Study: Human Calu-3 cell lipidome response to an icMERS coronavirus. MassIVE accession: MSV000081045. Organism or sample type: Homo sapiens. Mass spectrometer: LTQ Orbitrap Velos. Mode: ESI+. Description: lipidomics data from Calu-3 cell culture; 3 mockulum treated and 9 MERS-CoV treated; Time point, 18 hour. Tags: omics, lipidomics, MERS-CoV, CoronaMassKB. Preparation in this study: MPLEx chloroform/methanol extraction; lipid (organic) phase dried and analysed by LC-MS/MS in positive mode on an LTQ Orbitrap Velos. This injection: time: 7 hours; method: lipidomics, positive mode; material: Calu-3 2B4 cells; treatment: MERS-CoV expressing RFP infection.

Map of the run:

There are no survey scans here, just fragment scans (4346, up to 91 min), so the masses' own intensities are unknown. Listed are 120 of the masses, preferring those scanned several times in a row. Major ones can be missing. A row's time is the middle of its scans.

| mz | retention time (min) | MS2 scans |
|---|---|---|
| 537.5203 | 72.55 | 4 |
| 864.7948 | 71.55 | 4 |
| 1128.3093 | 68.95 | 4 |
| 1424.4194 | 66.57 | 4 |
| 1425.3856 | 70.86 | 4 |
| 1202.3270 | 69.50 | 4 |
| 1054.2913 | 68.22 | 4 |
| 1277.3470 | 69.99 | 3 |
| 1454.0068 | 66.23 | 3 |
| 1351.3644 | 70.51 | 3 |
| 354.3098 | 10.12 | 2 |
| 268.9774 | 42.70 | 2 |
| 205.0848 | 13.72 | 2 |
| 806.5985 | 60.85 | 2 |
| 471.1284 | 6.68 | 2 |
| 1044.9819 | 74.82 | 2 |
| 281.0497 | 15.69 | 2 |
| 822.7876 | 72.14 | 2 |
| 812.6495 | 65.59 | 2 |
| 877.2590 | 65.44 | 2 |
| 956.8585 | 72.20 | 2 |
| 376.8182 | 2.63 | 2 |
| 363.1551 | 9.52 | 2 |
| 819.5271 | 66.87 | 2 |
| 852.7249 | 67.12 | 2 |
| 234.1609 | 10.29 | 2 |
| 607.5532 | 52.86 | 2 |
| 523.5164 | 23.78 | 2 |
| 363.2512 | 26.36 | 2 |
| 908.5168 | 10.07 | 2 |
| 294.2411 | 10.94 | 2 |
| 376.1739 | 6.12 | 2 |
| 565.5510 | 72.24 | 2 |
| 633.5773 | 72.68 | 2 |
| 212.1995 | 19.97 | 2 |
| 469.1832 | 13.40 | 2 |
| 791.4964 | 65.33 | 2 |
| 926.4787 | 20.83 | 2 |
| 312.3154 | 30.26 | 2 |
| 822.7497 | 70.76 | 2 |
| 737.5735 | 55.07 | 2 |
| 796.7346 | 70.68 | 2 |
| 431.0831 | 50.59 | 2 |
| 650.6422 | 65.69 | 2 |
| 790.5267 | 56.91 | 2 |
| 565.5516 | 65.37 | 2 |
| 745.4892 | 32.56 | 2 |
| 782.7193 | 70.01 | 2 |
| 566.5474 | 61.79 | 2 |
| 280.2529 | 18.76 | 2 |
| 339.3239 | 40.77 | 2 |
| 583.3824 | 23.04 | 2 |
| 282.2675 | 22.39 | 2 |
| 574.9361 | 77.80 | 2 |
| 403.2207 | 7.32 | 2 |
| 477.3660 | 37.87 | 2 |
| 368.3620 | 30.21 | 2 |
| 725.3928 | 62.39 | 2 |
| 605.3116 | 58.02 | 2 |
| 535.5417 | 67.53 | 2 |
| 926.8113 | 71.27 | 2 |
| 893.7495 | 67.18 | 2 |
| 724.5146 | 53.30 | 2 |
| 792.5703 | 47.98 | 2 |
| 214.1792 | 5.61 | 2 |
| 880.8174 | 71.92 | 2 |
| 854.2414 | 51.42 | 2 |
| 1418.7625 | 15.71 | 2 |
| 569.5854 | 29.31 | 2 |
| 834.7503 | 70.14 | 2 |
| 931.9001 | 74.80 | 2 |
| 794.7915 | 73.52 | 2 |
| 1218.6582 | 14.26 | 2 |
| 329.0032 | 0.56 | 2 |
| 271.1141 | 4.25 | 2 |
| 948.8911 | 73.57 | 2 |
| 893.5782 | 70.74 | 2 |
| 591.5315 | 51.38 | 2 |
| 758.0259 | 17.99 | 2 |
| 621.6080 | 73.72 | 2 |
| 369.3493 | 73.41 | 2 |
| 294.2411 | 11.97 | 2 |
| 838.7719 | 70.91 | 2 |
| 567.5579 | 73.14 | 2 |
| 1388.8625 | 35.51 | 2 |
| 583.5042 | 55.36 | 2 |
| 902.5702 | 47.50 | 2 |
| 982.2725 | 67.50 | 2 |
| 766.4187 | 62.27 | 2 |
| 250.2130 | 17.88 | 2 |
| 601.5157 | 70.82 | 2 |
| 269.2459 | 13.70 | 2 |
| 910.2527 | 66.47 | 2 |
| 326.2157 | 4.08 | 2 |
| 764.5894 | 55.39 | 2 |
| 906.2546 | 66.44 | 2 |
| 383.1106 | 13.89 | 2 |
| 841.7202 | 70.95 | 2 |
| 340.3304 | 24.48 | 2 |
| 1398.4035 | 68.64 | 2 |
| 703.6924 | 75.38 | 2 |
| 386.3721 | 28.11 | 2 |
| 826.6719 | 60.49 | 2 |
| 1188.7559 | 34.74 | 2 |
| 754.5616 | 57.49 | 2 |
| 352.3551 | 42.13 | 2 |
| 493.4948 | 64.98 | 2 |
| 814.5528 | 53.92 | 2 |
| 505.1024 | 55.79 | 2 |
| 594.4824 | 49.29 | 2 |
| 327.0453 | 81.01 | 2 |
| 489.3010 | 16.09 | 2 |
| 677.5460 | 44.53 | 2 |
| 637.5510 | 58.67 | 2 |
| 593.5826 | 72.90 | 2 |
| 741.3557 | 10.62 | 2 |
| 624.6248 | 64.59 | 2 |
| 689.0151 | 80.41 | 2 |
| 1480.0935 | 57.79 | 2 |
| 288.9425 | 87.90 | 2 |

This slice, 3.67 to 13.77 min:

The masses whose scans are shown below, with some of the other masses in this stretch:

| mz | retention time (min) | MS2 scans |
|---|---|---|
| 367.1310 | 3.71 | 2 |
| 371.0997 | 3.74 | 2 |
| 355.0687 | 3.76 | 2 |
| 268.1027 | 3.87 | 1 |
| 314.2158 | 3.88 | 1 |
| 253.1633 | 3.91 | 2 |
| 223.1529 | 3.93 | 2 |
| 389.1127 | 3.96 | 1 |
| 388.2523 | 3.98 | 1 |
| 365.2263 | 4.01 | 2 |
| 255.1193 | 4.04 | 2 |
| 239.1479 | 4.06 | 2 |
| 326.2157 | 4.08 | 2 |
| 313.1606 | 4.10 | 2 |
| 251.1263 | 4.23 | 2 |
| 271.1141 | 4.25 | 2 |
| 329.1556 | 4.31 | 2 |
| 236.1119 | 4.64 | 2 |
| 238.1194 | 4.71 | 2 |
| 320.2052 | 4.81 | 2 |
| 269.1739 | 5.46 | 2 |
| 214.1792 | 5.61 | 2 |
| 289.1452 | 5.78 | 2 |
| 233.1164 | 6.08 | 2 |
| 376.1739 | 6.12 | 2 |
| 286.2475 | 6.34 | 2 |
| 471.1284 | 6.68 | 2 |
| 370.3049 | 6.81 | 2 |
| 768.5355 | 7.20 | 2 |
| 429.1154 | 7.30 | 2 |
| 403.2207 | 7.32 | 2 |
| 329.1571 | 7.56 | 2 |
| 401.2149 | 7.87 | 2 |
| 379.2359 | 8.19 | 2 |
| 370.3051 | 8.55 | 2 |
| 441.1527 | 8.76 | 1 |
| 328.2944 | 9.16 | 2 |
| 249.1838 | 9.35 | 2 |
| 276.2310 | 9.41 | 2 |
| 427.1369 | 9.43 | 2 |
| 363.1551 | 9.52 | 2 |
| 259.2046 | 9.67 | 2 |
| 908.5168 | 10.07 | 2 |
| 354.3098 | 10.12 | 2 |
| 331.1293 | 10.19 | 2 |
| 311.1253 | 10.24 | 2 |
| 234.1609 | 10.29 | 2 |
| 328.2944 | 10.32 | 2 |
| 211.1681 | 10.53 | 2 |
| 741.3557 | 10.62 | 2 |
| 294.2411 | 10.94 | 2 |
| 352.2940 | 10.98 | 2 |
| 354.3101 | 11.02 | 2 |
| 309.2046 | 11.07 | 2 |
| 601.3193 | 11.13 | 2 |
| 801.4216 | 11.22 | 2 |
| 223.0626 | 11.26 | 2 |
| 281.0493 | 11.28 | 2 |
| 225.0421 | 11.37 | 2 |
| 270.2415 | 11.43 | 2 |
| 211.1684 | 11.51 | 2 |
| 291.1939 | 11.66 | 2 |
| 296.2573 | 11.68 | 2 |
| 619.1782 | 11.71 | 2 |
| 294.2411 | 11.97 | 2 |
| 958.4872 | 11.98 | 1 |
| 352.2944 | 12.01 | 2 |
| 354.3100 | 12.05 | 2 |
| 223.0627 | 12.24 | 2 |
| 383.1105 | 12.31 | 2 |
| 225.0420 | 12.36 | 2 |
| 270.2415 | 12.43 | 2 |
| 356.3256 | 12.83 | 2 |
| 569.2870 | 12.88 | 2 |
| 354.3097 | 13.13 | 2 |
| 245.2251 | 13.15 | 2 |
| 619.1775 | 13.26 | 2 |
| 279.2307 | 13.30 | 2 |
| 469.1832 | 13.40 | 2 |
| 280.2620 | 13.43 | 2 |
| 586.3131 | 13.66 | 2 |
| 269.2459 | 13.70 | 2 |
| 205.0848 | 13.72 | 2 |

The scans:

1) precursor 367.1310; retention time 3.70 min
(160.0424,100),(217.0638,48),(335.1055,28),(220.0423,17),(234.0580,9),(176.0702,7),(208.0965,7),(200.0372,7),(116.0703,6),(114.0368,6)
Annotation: [M+H]+ of C17H22N2O5S, probably COC(=O)C(NC(=O)Cc1ccccc1)C1NC(C(=O)O)C(C)(C)S1. Confidence 0.72. Likely class: Carboxylic acids and derivatives.
Candidates for C17H22N2O5S [M+H]+, with the chance of each: COC(=O)C(NC(=O)Cc1ccccc1)C1NC(C(=O)O)C(C)(C)S1, p=72%; something else, p=28%
Peak formulas, by exact mass: 114.0368 C5H8NS+; 116.0703 C5H10NO2+; 160.0424 C6H10NO2S+; 176.0702 C10H10NO2+; 200.0372 C8H10NO3S+; 208.0965 C11H14NO3+; 220.0423 C11H10NO2S+; 234.0580 C12H12NO2S+; 335.1055 C16H19N2O4S+ (loss of CH4O)

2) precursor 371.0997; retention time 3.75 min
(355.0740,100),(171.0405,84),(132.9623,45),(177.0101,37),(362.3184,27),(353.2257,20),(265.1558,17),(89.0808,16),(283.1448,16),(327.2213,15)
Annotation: Likely siloxane background ion. A better scan would help confirm this. Confidence 0.93.

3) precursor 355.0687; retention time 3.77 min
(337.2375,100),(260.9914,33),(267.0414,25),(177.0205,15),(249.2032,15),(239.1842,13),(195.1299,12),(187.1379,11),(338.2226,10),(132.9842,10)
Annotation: Likely siloxane background ion. A better scan would help confirm this. Confidence 0.93.

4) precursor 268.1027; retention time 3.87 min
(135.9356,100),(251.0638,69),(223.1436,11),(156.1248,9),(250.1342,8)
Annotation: The ion is C10H14N5O4+. A better scan would help confirm this. Much of the strong signal is not assigned to this ion.

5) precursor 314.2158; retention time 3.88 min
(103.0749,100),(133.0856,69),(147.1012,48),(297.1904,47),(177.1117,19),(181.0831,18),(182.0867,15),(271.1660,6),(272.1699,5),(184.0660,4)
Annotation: [M+NH4]+ of C13H28O7; best candidate, uncertain: hexaethylene glycol monomethyl ether, COCCOCCOCCOCCOCCOCCO. Confidence 0.67.
Candidates for C13H28O7 [M+NH4]+, with the chance of each: hexaethylene glycol monomethyl ether, COCCOCCOCCOCCOCCOCCO, p=67%; something else, p=33%
Peak formulas, by exact mass: 103.0749 C5H11O2+; 133.0856 C6H13O3+; 147.1012 C7H15O3+; 297.1904 C13H29O7+ (loss of NH3)

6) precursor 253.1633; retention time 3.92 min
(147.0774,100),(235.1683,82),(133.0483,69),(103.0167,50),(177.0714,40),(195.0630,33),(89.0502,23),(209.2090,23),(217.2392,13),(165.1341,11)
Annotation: The ion is C11H25O6+. A better scan would help confirm this. Much of the strong signal is not assigned to this ion.

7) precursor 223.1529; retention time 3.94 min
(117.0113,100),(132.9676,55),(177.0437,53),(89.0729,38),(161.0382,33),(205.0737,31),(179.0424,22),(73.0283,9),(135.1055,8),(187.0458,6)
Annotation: The ion is C10H23O5+. A better scan would help confirm this. Much of the strong signal is not assigned to this ion.

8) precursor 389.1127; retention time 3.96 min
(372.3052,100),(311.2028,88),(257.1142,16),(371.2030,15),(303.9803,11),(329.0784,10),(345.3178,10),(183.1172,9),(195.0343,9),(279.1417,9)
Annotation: Ion formula probably C17H22N2NaO5S+. This ion alone may not settle the call. Much of the strong signal is not assigned to this ion.

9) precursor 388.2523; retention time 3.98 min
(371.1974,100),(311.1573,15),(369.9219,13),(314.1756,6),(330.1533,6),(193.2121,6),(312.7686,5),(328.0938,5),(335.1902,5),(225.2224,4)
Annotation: The ion is C16H38NO9+. A better scan would help confirm this. Much of the strong signal is not assigned to this ion.

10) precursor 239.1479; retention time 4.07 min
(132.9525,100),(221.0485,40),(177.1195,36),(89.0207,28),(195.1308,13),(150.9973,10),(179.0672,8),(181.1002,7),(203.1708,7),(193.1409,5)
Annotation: The ion is C10H23O6+. A better scan would help confirm this. Much of the strong signal is not assigned to this ion.

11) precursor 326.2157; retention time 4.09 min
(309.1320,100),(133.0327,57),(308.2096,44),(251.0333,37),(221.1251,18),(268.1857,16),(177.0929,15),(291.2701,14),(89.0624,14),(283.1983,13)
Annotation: The ion is C14H32NO7+. A better scan would help confirm this. Much of the strong signal is not assigned to this ion.

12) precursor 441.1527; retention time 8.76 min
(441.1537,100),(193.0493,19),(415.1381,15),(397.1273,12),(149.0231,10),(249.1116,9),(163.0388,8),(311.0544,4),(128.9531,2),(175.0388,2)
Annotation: Ion formula probably C24H25O8+. Confidence 0.78.
Candidates for C24H24O8 [M+H]+, with the chance of each: pharacine, O=C1OCCCCOC(=O)c2ccc(cc2)C(=O)OCCCCOC(=O)c2ccc1cc2, p=8%; O=C1OCCCCCCOC(=O)c2ccc(cc2)C(=O)OCCOC(=O)c2ccc1cc2 (in silico), p=4%; something else, p=88%
Peak formulas, by exact mass: 149.0231 C8H5O3+; 163.0388 C9H7O3+; 175.0388 C10H7O3+; 193.0493 C10H9O4+; 249.1116 C14H17O4+; 311.0544 C17H11O6+; 397.1273 C22H21O7+ (loss of C2H4O); 415.1381 C22H23O8+ (loss of C2H2); 441.1537 precursor

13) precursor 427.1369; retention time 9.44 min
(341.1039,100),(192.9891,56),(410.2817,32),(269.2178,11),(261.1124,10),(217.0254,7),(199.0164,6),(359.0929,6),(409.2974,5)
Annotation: Ion formula probably C23H23O8+. A better scan would help confirm this.

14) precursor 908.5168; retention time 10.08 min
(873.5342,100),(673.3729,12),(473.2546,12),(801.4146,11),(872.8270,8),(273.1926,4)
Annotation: Ion formula probably C44H78NO18+. A better scan would help confirm this. Much of the strong signal is not assigned to this ion.

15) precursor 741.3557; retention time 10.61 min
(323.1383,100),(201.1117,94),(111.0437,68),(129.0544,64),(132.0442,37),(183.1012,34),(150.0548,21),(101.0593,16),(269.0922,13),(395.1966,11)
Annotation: Small ions: 129.0544 C6H9O3+, 111.0437 C6H7O2+, 101.0593 C5H9O2+. Tentative formulas, best first: C39H53N2O12+, score 0.20.

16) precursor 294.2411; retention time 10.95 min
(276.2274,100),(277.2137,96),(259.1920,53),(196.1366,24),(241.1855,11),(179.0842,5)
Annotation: The ion is C18H32NO2+.

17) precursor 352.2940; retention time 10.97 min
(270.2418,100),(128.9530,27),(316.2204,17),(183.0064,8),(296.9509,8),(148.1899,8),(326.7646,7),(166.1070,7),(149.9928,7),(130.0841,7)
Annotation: Ion formula probably C20H38N3O2+. A better scan would help confirm this. Confidence 0.77.
Peak formulas, by exact mass: 270.2418 C16H32NO2+ (loss of C4H6N2)

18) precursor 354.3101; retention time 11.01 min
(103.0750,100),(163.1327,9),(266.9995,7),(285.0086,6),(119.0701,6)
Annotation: Likely siloxane background ion. A better scan would help confirm this. Confidence 0.93.

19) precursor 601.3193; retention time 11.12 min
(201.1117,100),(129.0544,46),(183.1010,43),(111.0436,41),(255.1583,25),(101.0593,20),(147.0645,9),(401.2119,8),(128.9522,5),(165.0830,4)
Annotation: [M+H]+ of C30H48O12, probably (AA-BD)3 cyclic, O=C1CCCCC(=O)OCCCCOC(=O)CCCCC(=O)OCCCCOC(=O)CCCCC(=O)OCCCCO1. Confidence 0.81. Likely class: Carboxylic acids and derivatives.
Candidates for C30H48O12 [M+H]+, with the chance of each: (AA-BD)3 cyclic, O=C1CCCCC(=O)OCCCCOC(=O)CCCCC(=O)OCCCCOC(=O)CCCCC(=O)OCCCCO1, p=81%; something else, p=19%
Peak formulas, by exact mass: 101.0593 C5H9O2+; 111.0436 C6H7O2+; 129.0544 C6H9O3+; 147.0645 C6H11O4+; 183.1010 C10H15O3+; 201.1117 C10H17O4+; 255.1583 C14H23O4+

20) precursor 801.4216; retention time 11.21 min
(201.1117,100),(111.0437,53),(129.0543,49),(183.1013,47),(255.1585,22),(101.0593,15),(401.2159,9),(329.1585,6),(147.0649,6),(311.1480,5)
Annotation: Ion formula probably C40H65O16+. Confidence 0.82.
Candidates, with the chance of each: (AA-BD)2 cylic, O=C1CCCCC(=O)OCCCCOC(=O)CCCCC(=O)OCCCCO1 as [2M+H]+, p=17%; O=C1CCCCC(=O)OCCCCOC(=O)CCCCC(=O)OCCCCOC(=O)CCCCC(=O)OCCCCOC(=O)CCCCC(=O)OCCCCO1 as [M+H]+, p=11%; CC1COC(=O)CCCCC(=O)OCC(C)COC(=O)CCCCC(=O)OC1 as [2M+H]+ (in silico), p=3%; CC1OC(=O)CCCCC(=O)OC(C)C(C)OC(=O)CCCCC(=O)OC1C as [2M+H]+ (in silico), p=3%; something else, p=66%
Peak formulas, by exact mass: 101.0593 C5H9O2+; 111.0437 C6H7O2+; 129.0543 C6H9O3+; 147.0649 C6H11O4+; 183.1013 C10H15O3+; 201.1117 C10H17O4+; 255.1585 C14H23O4+; 311.1480 C16H23O6+; 329.1585 C16H25O7+; 401.2159 C20H33O8+

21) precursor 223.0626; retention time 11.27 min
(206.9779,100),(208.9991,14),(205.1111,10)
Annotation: Likely siloxane background ion. A better scan would help confirm this. Confidence 0.93.

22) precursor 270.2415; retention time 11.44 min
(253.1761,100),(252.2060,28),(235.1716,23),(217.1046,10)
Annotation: The ion is C16H32NO2+. A better scan would help confirm this. Much of the strong signal is not assigned to this ion.

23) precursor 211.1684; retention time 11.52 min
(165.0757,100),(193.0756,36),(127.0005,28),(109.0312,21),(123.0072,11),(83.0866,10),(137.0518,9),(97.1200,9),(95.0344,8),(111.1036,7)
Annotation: The ion is C13H23O2+. A better scan would help confirm this. Much of the strong signal is not assigned to this ion.

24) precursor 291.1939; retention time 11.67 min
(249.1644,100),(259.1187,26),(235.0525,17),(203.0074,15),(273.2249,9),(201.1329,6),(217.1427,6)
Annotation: The ion is C18H27O3+. A better scan would help confirm this. Much of the strong signal is not assigned to this ion.

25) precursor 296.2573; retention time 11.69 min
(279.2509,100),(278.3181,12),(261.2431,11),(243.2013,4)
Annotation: The ion is C18H34NO2+. A better scan would help confirm this. Much of the strong signal is not assigned to this ion.

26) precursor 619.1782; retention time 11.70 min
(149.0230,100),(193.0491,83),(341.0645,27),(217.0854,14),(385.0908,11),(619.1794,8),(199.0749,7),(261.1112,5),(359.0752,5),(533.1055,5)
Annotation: Ion formula probably C33H31O12+. This ion alone may not settle the call. Confidence 0.67.
Peak formulas, by exact mass: 149.0230 C8H5O3+; 193.0491 C10H9O4+; 199.0749 C13H11O2+; 217.0854 C13H13O3+; 261.1112 C15H17O4+; 341.0645 C18H13O7+; 359.0752 C18H15O8+; 385.0908 C20H17O8+; 533.1055 C28H21O11+ (loss of C5H10O); 619.1794 precursor

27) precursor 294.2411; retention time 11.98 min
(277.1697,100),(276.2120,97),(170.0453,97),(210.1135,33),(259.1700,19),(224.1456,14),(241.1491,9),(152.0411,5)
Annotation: Ion formula probably C18H32NO2+. Much of the strong signal is not assigned to this ion.

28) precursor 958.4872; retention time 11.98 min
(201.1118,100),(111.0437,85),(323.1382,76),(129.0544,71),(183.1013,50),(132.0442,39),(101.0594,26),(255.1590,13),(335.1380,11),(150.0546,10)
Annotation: Small ions: 129.0544 C6H9O3+, 111.0437 C6H7O2+, 101.0594 C5H9O2+.

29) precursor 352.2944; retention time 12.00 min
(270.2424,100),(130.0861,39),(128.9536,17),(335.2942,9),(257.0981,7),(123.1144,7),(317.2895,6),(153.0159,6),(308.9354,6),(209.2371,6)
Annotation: Ion formula probably C20H38N3O2+. A better scan would help confirm this. Confidence 0.73.
Peak formulas, by exact mass: 130.0861 C6H12NO2+; 270.2424 C16H32NO2+ (loss of C4H6N2)

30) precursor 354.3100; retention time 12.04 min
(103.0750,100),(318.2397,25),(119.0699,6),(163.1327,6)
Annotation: Likely siloxane background ion. A better scan would help confirm this. Confidence 0.93.

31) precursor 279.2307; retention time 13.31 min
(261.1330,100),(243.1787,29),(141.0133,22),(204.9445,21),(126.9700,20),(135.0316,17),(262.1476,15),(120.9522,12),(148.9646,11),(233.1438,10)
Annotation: The ion is C18H31O2+. A better scan would help confirm this. Much of the strong signal is not assigned to this ion.

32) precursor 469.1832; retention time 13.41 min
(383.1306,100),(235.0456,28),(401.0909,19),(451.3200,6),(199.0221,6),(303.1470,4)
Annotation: Ion formula probably C26H29O8+. A better scan would help confirm this.

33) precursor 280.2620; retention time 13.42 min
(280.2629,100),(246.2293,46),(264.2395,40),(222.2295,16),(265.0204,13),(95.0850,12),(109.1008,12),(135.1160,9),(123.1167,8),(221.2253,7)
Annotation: The ion is C18H34NO+. A better scan would help confirm this.

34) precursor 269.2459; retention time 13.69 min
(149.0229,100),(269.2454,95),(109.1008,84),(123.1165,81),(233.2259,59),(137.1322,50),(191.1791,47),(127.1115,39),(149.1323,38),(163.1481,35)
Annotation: C17H33O2+; most likely C17H32O2 as [M+H]+. No structure assigned. Confidence 0.79.
Peak formulas, by exact mass: 109.1008 C8H13+; 123.1165 C9H15+; 127.1115 C8H15O+; 137.1322 C10H17+; 191.1791 C14H23+; 233.2259 C17H29+ (loss of 2 H2O); 269.2454 precursor

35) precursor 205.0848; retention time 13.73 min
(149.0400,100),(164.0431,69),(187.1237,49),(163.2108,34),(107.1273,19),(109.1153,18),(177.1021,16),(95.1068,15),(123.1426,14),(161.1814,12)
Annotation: The ion is C12H13O3+. A better scan would help confirm this. Much of the strong signal is not assigned to this ion.

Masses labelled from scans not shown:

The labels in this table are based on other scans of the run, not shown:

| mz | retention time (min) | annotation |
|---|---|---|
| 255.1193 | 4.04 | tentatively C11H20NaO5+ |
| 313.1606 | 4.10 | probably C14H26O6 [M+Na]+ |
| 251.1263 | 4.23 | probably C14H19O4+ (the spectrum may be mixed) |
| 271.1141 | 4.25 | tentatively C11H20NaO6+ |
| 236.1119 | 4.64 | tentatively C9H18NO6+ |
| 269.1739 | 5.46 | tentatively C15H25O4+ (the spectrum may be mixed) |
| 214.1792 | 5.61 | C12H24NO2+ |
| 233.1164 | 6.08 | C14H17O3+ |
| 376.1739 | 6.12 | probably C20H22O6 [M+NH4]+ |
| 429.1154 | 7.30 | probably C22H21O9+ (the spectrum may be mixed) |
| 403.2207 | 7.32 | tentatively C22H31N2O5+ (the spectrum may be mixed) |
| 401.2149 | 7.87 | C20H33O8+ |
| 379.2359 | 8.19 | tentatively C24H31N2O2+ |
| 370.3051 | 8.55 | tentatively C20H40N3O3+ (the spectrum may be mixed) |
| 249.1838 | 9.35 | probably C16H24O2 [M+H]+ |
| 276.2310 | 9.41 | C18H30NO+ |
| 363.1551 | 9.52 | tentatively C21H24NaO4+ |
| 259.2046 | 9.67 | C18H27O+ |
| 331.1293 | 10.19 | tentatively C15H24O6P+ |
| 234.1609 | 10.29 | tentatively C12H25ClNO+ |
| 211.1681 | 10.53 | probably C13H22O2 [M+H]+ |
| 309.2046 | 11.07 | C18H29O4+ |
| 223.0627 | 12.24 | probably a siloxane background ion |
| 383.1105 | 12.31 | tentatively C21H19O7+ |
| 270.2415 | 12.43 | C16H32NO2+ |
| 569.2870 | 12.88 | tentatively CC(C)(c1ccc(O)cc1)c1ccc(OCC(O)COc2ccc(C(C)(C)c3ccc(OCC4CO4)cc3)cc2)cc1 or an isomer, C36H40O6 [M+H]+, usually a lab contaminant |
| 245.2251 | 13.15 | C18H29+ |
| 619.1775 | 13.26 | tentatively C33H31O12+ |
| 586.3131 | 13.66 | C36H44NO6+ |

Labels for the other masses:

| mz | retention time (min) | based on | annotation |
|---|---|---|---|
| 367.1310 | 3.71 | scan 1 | likely COC(=O)C(NC(=O)Cc1ccccc1)C1NC(C(=O)O)C(C)(C)S1, C17H22N2O5S [M+H]+ |
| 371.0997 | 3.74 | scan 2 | probably a siloxane background ion |
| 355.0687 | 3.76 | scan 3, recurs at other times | probably a siloxane background ion (perhaps background, or a peak's tail) |
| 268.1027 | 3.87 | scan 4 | probably C10H14N5O4+ (the spectrum may be mixed) |
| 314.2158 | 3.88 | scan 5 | tentatively hexaethylene glycol monomethyl ether, C13H28O7 [M+NH4]+, usually a lab contaminant |
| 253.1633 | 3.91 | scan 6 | probably C11H25O6+ (the spectrum may be mixed) |
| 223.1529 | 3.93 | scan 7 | probably C10H23O5+ (the spectrum may be mixed) |
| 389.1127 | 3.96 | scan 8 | tentatively C17H22N2NaO5S+ (the spectrum may be mixed) |
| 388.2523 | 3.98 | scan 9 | probably C16H38NO9+ (the spectrum may be mixed) |
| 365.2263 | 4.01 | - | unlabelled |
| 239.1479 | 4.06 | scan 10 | probably C10H23O6+ (the spectrum may be mixed) |
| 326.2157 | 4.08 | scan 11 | probably C14H32NO7+ (the spectrum may be mixed) |
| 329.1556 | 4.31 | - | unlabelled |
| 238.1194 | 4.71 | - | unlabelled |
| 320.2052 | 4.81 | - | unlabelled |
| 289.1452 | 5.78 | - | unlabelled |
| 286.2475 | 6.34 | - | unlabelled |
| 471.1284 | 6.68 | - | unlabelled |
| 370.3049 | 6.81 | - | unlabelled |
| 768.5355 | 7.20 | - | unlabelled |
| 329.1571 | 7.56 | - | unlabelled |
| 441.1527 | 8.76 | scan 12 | tentatively C24H25O8+ |
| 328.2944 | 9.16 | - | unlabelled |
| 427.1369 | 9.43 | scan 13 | tentatively C23H23O8+ |
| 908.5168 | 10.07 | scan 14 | tentatively C44H78NO18+ (the spectrum may be mixed) |
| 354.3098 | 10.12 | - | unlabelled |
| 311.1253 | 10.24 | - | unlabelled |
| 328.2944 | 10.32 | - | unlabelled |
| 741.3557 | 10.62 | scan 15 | unlabelled |
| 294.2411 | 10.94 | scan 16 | probably C18H32NO2+ |
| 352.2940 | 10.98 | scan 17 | tentatively C20H38N3O2+ |
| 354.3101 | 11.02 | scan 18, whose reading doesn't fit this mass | unlabelled |
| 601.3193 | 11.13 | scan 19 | likely (AA-BD)3 cyclic, C30H48O12 [M+H]+, usually a lab contaminant |
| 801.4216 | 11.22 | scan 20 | tentatively C40H65O16+ |
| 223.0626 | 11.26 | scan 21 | probably a siloxane background ion |
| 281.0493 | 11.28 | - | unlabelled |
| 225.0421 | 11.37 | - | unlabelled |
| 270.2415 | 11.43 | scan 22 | probably C16H32NO2+ (the spectrum may be mixed) |
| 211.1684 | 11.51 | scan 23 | probably C13H23O2+ (the spectrum may be mixed) |
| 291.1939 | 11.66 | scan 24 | probably C18H27O3+ (the spectrum may be mixed) |
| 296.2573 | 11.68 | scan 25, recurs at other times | probably C18H34NO2+ (the spectrum may be mixed) (perhaps background, or a peak's tail) |
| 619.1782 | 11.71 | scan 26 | tentatively C33H31O12+ |
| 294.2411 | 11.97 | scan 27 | tentatively C18H32NO2+ (the spectrum may be mixed) |
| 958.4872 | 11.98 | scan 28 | unlabelled |
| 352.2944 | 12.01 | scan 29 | tentatively C20H38N3O2+ |
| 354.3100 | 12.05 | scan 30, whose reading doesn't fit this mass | unlabelled |
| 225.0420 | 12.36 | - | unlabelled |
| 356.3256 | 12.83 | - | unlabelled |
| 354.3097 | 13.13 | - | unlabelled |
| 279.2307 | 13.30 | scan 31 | probably C18H31O2+ (the spectrum may be mixed) |
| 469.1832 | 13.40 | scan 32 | tentatively C26H29O8+ |
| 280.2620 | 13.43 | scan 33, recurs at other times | probably C18H34NO+ (perhaps background, or a peak's tail) |
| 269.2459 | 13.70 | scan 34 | probably C17H32O2 [M+H]+ |
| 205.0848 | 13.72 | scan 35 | probably C12H13O3+ (the spectrum may be mixed) |